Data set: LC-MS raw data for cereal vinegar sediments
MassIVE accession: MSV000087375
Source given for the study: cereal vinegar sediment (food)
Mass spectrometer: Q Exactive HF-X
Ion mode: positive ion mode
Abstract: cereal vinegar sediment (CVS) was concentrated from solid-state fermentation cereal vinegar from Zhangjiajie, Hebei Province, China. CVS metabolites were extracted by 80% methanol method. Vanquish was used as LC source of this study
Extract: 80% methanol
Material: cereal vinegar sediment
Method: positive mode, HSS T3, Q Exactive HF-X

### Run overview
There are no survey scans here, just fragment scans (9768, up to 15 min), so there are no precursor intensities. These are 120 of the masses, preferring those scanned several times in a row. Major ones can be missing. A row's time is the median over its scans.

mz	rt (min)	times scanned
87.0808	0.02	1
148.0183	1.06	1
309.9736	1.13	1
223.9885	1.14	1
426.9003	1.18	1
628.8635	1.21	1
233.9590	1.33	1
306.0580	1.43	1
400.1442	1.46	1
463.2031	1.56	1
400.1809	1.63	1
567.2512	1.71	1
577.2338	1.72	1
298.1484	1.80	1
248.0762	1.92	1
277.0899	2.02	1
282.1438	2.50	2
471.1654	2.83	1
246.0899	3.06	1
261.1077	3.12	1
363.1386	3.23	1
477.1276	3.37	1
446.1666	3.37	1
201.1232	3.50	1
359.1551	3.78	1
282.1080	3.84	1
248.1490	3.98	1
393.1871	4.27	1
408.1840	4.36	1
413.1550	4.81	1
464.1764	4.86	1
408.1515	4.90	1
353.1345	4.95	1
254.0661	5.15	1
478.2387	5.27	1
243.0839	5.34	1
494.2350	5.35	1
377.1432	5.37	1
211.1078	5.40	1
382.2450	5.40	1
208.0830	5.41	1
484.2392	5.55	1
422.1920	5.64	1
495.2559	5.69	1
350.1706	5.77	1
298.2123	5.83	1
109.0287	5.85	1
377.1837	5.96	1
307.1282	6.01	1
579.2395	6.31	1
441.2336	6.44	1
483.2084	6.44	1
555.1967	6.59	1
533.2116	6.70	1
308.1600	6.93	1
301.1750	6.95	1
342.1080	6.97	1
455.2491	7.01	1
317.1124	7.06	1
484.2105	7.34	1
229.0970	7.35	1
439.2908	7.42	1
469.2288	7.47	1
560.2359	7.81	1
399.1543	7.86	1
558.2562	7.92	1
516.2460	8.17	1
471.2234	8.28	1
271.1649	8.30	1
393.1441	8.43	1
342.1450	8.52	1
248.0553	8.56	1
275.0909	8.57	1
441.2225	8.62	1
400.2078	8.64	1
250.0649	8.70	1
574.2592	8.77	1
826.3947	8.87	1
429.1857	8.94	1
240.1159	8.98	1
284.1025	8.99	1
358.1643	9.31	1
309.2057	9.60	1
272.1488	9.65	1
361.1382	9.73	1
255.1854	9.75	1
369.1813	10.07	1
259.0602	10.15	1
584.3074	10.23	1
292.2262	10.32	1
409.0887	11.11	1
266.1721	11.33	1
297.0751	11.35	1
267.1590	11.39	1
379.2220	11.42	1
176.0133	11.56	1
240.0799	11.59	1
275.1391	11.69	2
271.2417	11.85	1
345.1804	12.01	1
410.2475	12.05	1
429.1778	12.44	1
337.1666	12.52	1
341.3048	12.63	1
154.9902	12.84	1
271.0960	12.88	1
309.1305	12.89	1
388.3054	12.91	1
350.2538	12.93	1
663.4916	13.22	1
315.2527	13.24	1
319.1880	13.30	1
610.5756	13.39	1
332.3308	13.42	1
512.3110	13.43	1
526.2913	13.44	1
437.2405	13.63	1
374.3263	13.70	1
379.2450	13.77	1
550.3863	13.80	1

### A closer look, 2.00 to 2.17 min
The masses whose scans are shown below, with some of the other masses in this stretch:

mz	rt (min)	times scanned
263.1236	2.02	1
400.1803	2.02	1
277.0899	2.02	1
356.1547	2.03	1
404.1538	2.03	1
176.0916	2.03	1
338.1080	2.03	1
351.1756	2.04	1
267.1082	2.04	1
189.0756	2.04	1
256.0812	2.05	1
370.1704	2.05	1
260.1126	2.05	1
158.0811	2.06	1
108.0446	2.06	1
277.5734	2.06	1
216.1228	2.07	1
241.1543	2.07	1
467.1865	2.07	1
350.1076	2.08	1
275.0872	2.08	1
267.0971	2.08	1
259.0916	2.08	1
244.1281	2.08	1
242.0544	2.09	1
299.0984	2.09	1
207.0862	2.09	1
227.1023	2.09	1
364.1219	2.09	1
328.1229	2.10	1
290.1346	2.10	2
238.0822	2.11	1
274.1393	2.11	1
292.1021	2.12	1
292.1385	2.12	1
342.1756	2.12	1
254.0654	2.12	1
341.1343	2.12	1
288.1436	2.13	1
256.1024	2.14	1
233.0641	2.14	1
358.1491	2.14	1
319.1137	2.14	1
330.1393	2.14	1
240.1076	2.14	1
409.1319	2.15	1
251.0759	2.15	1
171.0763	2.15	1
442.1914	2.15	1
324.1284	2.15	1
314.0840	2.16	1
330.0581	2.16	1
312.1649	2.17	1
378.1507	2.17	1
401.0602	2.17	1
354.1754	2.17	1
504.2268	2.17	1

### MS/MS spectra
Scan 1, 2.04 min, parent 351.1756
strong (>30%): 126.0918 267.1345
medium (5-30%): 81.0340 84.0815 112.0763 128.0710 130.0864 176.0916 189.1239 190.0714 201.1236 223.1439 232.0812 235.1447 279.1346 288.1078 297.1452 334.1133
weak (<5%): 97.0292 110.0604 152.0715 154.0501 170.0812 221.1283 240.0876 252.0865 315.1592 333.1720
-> Ion C14H27N2O8+, likely [M+H]+ of C14H26N2O8; structure open. (p = 0.98).
Peak formulas, by exact mass: 81.0340: C5H5O+; 84.0815: C5H10N+; 97.0292: C5H5O2+; 110.0604: C6H8NO+; 112.0763: C6H10NO+; 126.0918: C7H12NO+; 128.0710: C6H10NO2+; 130.0864: C6H12NO2+; 152.0715: C8H10NO2+; 154.0501: C7H8NO3+; 176.0916: C7H14NO4+; 189.1239: C8H17N2O3+; 190.0714: C7H12NO5+; 201.1236: C9H17N2O3+; 235.1447: C13H19N2O2+; 240.0876: C11H14NO5+; 267.1345: C13H19N2O4+; 279.1346: C14H19N2O4+; 297.1452: C14H21N2O5+

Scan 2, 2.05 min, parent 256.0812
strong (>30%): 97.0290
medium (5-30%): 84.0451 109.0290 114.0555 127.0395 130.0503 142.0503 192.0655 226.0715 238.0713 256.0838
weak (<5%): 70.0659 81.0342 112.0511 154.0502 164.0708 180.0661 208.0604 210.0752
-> Ion formula C11H14NO6+; adduct and structure open. (p = 0.99).
Peak formulas, by exact mass: 84.0451: C4H6NO+; 97.0290: C5H5O2+; 109.0290: C6H5O2+; 114.0555: C5H8NO2+; 127.0395: C6H7O3+; 130.0503: C5H8NO3+; 142.0503: C6H8NO3+; 192.0655: C10H10NO3+; 226.0715: C10H12NO5+; 238.0713: C11H12NO5+; 256.0838: C11H14NO6+ precursor

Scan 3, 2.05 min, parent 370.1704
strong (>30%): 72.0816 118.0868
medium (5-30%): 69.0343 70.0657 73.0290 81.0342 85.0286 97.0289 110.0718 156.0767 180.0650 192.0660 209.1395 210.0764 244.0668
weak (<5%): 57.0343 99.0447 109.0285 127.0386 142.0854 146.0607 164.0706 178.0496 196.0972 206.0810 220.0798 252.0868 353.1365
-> Precursor ion composition C14H28NO10+; no structure assigned.
Peak formulas, by exact mass: 69.0343: C4H5O+; 70.0657: C4H8N+; 72.0816: C4H10N+; 73.0290: C3H5O2+; 81.0342: C5H5O+; 85.0286: C4H5O2+; 97.0289: C5H5O2+; 99.0447: C5H7O2+; 118.0868: C5H12NO2+; 192.0660: C10H10NO3+; 209.1395: C9H21O5+; 244.0668: C6H14NO9+; 252.0868: C12H14NO5+

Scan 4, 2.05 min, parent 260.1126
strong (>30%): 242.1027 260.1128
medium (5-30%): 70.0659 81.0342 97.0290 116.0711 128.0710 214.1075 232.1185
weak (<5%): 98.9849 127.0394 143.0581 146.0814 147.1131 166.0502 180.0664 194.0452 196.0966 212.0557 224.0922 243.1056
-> Ion formula C11H18NO6+; adduct and structure open. (p = 1.00).
Peak formulas, by exact mass: 70.0659: C4H8N+; 81.0342: C5H5O+; 97.0290: C5H5O2+; 116.0711: C5H10NO2+; 128.0710: C6H10NO2+; 214.1075: C10H16NO4+; 232.1185: C10H18NO5+; 242.1027: C11H16NO5+; 260.1128: C11H18NO6+ precursor

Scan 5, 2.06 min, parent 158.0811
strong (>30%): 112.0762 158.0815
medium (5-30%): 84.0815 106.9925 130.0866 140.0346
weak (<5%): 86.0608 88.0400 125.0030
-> Ion formula C7H12NO3+; adduct and structure open. (p = 1.00).
Peak formulas, by exact mass: 84.0815: C5H10N+; 86.0608: C4H8NO+; 112.0762: C6H10NO+; 130.0866: C6H12NO2+; 158.0815: C7H12NO3+ precursor

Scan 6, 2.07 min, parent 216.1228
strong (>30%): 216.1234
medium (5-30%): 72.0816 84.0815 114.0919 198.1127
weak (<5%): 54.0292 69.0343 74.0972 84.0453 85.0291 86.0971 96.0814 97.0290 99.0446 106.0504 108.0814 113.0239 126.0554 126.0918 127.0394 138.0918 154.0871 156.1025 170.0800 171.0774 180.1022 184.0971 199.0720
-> Ion formula C10H18NO4+; adduct and structure open. (p = 0.99).
Peak formulas, by exact mass: 69.0343: C4H5O+; 72.0816: C4H10N+; 74.0972: C4H12N+; 84.0453: C4H6NO+; 84.0815: C5H10N+; 85.0291: C4H5O2+; 86.0971: C5H12N+; 96.0814: C6H10N+; 97.0290: C5H5O2+; 99.0446: C5H7O2+; 106.0504: C3H8NO3+; 108.0814: C7H10N+; 113.0239: C5H5O3+; 114.0919: C6H12NO+; 126.0554: C6H8NO2+; 126.0918: C7H12NO+; 127.0394: C6H7O3+; 154.0871: C8H12NO2+; 156.1025: C8H14NO2+; 180.1022: C10H14NO2+; 184.0971: C9H14NO3+; 198.1127: C10H16NO3+; 216.1234: C10H18NO4+ precursor

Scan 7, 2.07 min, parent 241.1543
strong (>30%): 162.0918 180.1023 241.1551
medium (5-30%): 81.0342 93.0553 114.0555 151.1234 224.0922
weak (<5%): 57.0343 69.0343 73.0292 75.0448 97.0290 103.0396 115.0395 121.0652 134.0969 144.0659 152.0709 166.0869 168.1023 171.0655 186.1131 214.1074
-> Ion formula C12H21N2O3+; adduct and structure open. (p = 0.98).
Peak formulas, by exact mass: 73.0292: C3H5O2+; 81.0342: C5H5O+; 93.0553: C3H9O3+; 97.0290: C5H5O2+; 114.0555: C5H8NO2+; 121.0652: C8H9O+; 144.0659: C6H10NO3+; 151.1234: C9H15N2+; 162.0918: C10H12NO+; 180.1023: C10H14NO2+; 241.1551: C12H21N2O3+ precursor

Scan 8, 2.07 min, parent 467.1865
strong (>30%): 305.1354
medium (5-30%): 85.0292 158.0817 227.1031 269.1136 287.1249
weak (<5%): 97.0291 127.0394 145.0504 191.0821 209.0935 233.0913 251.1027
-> Ion formula C18H31N2O12+; adduct and structure open. (p = 1.00).
Peak formulas, by exact mass: 85.0292: C4H5O2+; 158.0817: C7H12NO3+; 227.1031: C10H15N2O4+; 251.1027: C12H15N2O4+; 269.1136: C12H17N2O5+; 287.1249: C12H19N2O6+; 305.1354: C12H21N2O7+

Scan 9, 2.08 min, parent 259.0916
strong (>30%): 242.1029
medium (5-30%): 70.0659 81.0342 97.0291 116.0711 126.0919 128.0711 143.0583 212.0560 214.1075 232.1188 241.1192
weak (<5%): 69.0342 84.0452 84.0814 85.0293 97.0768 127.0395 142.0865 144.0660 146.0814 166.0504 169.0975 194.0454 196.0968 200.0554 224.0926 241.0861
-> Small ions: 128.0711 C6H10NO2+, 126.0919 C7H12NO+, 116.0711 C5H10NO2+, 97.0291 C5H5O2+, 81.0342 C5H5O+, 70.0659 C4H8N+. No formula scored well. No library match.

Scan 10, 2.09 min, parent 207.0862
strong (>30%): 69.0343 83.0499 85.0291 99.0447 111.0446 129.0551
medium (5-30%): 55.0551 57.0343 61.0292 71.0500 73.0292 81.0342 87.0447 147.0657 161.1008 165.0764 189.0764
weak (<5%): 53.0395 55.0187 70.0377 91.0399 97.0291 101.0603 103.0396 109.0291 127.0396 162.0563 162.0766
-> Ion formula C8H15O6+; adduct and structure open. (p = 1.00).
Peak formulas, by exact mass: 55.0551: C4H7+; 57.0343: C3H5O+; 61.0292: C2H5O2+; 69.0343: C4H5O+; 71.0500: C4H7O+; 73.0292: C3H5O2+; 81.0342: C5H5O+; 83.0499: C5H7O+; 85.0291: C4H5O2+; 87.0447: C4H7O2+; 91.0399: C3H7O3+; 99.0447: C5H7O2+; 103.0396: C4H7O3+; 111.0446: C6H7O2+; 129.0551: C6H9O3+; 147.0657: C6H11O4+; 165.0764: C6H13O5+; 189.0764: C8H13O5+

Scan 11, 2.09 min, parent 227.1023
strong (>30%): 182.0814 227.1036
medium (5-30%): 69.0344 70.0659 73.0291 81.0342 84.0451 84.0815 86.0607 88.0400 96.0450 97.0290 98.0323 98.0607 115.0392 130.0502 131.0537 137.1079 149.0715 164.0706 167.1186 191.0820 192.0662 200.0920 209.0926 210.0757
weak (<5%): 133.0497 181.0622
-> Ion formula C10H15N2O4+; adduct and structure open. (p = 1.00).
Peak formulas, by exact mass: 69.0344: C4H5O+; 70.0659: C4H8N+; 73.0291: C3H5O2+; 81.0342: C5H5O+; 84.0451: C4H6NO+; 84.0815: C5H10N+; 86.0607: C4H8NO+; 88.0400: C3H6NO2+; 96.0450: C5H6NO+; 97.0290: C5H5O2+; 98.0607: C5H8NO+; 115.0392: C5H7O3+; 130.0502: C5H8NO3+; 133.0497: C5H9O4+; 137.1079: C8H13N2+; 149.0715: C8H9N2O+; 164.0706: C9H10NO2+; 181.0622: C8H9N2O3+; 182.0814: C9H12NO3+; 191.0820: C10H11N2O2+; 192.0662: C10H10NO3+; 200.0920: C9H14NO4+; 209.0926: C10H13N2O3+; 227.1036: C10H15N2O4+ precursor

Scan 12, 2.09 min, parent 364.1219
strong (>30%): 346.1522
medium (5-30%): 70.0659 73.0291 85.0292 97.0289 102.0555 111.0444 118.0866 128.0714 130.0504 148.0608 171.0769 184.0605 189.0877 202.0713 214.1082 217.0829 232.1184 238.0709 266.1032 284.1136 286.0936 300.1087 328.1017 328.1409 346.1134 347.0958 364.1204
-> Best ion formula, uncertain: C12H23NNaO10+. Another ion of the same compound would help confirm this.

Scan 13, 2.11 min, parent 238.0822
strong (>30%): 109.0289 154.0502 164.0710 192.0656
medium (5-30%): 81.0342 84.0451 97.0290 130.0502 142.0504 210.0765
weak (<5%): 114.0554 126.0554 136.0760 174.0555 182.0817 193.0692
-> Best ion formula, uncertain: C10H12N3O4+. This spectrum alone may not be enough to confirm it. (p = 0.61).
Peak formulas, by exact mass: 81.0342: C5H5O+; 84.0451: C4H6NO+; 97.0290: C5H5O2+; 109.0289: C6H5O2+; 114.0554: C5H8NO2+; 130.0502: C5H8NO3+; 142.0504: C6H8NO3+; 154.0502: C7H8NO3+; 164.0710: C9H10NO2+

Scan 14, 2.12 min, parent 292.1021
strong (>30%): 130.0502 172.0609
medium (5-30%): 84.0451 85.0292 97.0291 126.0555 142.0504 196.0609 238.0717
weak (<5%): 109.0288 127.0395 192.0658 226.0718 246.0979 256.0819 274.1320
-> Ion formula C11H18NO8+; adduct and structure open. (p = 0.96).
Peak formulas, by exact mass: 84.0451: C4H6NO+; 85.0292: C4H5O2+; 97.0291: C5H5O2+; 126.0555: C6H8NO2+; 130.0502: C5H8NO3+; 142.0504: C6H8NO3+; 172.0609: C7H10NO4+; 196.0609: C9H10NO4+; 226.0718: C10H12NO5+; 238.0717: C11H12NO5+; 256.0819: C11H14NO6+

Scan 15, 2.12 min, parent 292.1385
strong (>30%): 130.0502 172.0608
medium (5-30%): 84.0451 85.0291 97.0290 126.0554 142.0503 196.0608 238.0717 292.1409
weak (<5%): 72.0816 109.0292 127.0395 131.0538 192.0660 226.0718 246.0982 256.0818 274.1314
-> Ion formula C12H22NO7+; adduct and structure open. (p = 0.97).
Peak formulas, by exact mass: 84.0451: C4H6NO+; 85.0291: C4H5O2+; 97.0290: C5H5O2+; 126.0554: C6H8NO2+; 130.0502: C5H8NO3+; 142.0503: C6H8NO3+; 172.0608: C7H10NO4+; 196.0608: C9H10NO4+; 226.0718: C10H12NO5+; 292.1409: C12H22NO7+ precursor

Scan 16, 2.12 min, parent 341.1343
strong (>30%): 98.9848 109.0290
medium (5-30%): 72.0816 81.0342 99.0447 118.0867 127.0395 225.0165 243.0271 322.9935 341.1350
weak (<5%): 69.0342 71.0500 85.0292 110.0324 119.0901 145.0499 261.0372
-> Small ions: 127.0395 C6H7O3+, 118.0867 C5H12NO2+, 109.0290 C6H5O2+, 99.0447 C5H7O2+, 81.0342 C5H5O+, 72.0816 C4H10N+. No formula scored well. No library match.

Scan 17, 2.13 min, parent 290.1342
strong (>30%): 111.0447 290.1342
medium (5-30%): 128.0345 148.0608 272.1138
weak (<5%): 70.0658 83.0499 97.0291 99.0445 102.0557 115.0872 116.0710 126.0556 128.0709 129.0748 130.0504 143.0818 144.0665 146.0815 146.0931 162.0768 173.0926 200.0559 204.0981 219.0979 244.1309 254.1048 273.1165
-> Best ion formula, uncertain: C11H20N3O6+. (p = 0.74).
Peak formulas, by exact mass: 70.0658: C4H8N+; 83.0499: C5H7O+; 97.0291: C5H5O2+; 99.0445: C5H7O2+; 102.0557: C4H8NO2+; 111.0447: C6H7O2+; 115.0872: C5H11N2O+; 116.0710: C5H10NO2+; 126.0556: C6H8NO2+; 128.0345: C5H6NO3+; 128.0709: C6H10NO2+; 130.0504: C5H8NO3+; 143.0818: C6H11N2O2+; 144.0665: C6H10NO3+; 146.0815: C6H12NO3+; 146.0931: C5H12N3O2+; 148.0608: C5H10NO4+; 162.0768: C6H12NO4+; 173.0926: C7H13N2O3+; 200.0559: C8H10NO5+; 204.0981: C7H14N3O4+; 219.0979: C8H15N2O5+; 244.1309: C10H18N3O4+; 290.1342: C11H20N3O6+ precursor

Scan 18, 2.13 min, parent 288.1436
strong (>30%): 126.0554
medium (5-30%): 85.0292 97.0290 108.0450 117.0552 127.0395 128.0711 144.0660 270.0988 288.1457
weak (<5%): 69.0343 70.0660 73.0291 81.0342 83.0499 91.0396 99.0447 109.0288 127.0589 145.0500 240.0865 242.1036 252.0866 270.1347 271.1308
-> Ion formula C13H22NO6+; adduct and structure open. (p = 0.95).
Peak formulas, by exact mass: 81.0342: C5H5O+; 85.0292: C4H5O2+; 97.0290: C5H5O2+; 99.0447: C5H7O2+; 108.0450: C6H6NO+; 117.0552: C5H9O3+; 126.0554: C6H8NO2+; 127.0395: C6H7O3+; 128.0711: C6H10NO2+; 144.0660: C6H10NO3+; 145.0500: C6H9O4+; 270.1347: C13H20NO5+; 288.1457: C13H22NO6+ precursor

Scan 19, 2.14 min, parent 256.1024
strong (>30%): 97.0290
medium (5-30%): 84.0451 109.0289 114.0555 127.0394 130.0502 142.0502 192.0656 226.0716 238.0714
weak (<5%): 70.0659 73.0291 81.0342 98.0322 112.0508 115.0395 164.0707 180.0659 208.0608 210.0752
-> Ranked ion formulas (unconfirmed): C8H18NO8+ 0.71. If C8H18NO8+: assigned product ions: 127.0394 C6H7O3+, 109.0289 C6H5O2+, 97.0290 C5H5O2+. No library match.

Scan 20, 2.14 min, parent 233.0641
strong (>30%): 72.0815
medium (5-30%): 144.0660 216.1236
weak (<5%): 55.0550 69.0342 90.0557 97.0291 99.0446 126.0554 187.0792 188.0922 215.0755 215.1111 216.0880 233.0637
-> No formula scored well. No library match.

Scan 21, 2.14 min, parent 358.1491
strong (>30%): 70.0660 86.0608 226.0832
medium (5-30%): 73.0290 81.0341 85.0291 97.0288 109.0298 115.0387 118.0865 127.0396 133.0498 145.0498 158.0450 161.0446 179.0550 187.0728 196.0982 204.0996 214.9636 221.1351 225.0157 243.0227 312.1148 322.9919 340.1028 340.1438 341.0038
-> Small ions: 127.0396 C6H7O3+, 118.0865 C5H12NO2+, 97.0288 C5H5O2+, 86.0608 C4H8NO+, 85.0291 C4H5O2+, 81.0341 C5H5O+, 73.0290 C3H5O2+. No formula scored well. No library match.

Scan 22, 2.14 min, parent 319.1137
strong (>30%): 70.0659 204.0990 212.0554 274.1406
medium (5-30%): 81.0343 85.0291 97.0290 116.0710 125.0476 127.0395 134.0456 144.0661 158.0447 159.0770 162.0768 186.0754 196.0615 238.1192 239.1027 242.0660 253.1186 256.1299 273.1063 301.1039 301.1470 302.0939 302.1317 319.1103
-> Best ion formula, uncertain: C12H19N2O8+. Another ion of the same compound would help confirm this. (p = 0.59).
Peak formulas, by exact mass: 70.0659: C4H8N+; 81.0343: C5H5O+; 85.0291: C4H5O2+; 97.0290: C5H5O2+; 116.0710: C5H10NO2+; 125.0476: C6H7NO2+•; 127.0395: C6H7O3+; 134.0456: C4H8NO4+; 144.0661: C6H10NO3+; 158.0447: C6H8NO4+; 159.0770: C6H11N2O3+; 162.0768: C6H12NO4+; 196.0615: C9H10NO4+; 212.0554: C9H10NO5+; 239.1027: C11H15N2O4+; 242.0660: C10H12NO6+; 301.1039: C12H17N2O7+

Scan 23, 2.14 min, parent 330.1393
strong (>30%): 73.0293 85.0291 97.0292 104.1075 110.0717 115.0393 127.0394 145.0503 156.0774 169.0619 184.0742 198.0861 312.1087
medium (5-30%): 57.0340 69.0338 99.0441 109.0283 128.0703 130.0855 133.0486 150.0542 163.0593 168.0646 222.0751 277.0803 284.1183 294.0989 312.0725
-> Small ions: 156.0774 C6H10N3O2+, 145.0503 C6H9O4+, 127.0394 C6H7O3+, 115.0393 C5H7O3+, 110.0717 C5H8N3+, 104.1075 C5H14NO+, 99.0441 C5H7O2+, 97.0292 C5H5O2+, 85.0291 C4H5O2+, 69.0338 C4H5O+, 57.0340 C3H5O+. No formula scored well. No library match.

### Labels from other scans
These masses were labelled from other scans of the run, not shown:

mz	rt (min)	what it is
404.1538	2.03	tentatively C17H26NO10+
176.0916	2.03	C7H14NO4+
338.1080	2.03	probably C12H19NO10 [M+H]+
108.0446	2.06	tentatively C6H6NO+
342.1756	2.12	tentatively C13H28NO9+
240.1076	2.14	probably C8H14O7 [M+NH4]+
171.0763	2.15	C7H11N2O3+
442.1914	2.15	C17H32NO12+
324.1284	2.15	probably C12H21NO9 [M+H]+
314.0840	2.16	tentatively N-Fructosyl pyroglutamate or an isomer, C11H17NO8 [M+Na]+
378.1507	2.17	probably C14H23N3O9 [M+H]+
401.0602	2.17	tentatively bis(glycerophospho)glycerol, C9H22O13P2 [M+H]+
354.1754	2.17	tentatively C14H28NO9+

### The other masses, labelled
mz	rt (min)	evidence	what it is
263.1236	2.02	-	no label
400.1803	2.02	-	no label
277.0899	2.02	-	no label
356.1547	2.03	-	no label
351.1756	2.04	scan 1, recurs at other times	probably C14H26N2O8 [M+H]+ (perhaps background, or a peak's tail)
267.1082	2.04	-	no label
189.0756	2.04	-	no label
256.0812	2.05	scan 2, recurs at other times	C11H14NO6+ (perhaps background, or a peak's tail)
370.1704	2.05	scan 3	C14H28NO10+
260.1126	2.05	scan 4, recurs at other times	C11H18NO6+ (perhaps background, or a peak's tail)
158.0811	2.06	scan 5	C7H12NO3+
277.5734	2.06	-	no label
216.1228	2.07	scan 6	C10H18NO4+
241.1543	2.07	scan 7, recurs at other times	C12H21N2O3+ (perhaps background, or a peak's tail)
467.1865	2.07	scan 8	C18H31N2O12+
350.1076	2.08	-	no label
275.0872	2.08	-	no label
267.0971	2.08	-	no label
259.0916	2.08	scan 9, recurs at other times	no label (perhaps background, or a peak's tail)
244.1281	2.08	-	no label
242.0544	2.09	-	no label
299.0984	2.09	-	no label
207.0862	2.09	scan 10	C8H15O6+
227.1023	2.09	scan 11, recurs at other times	C10H15N2O4+ (perhaps background, or a peak's tail)
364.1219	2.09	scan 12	tentatively C12H23NNaO10+
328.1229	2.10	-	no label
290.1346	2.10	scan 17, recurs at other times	tentatively C11H20N3O6+ (perhaps background, or a peak's tail)
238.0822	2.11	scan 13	tentatively C10H12N3O4+
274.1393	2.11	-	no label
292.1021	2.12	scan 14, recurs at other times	C11H18NO8+ (perhaps background, or a peak's tail)
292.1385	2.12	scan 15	C12H22NO7+
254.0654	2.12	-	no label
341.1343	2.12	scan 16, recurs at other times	no label (perhaps background, or a peak's tail)
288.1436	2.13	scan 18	C13H22NO6+
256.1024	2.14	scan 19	no label
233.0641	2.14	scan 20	no label
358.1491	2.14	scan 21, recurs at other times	no label (perhaps background, or a peak's tail)
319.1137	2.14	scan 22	tentatively C12H19N2O8+
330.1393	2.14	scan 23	no label
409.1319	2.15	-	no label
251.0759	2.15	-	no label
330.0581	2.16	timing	probably [M+K]+ of the molecule that gives 314.0840 (tentatively N-Fructosyl pyroglutamate or an isomer)
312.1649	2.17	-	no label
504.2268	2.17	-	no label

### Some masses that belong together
- At 2.16 min, 2 masses probably come from one molecule, tentatively N-Fructosyl pyroglutamate or an isomer (C11H17NO8): 314.0840 [M+Na]+ and 330.0581 [M+K]+.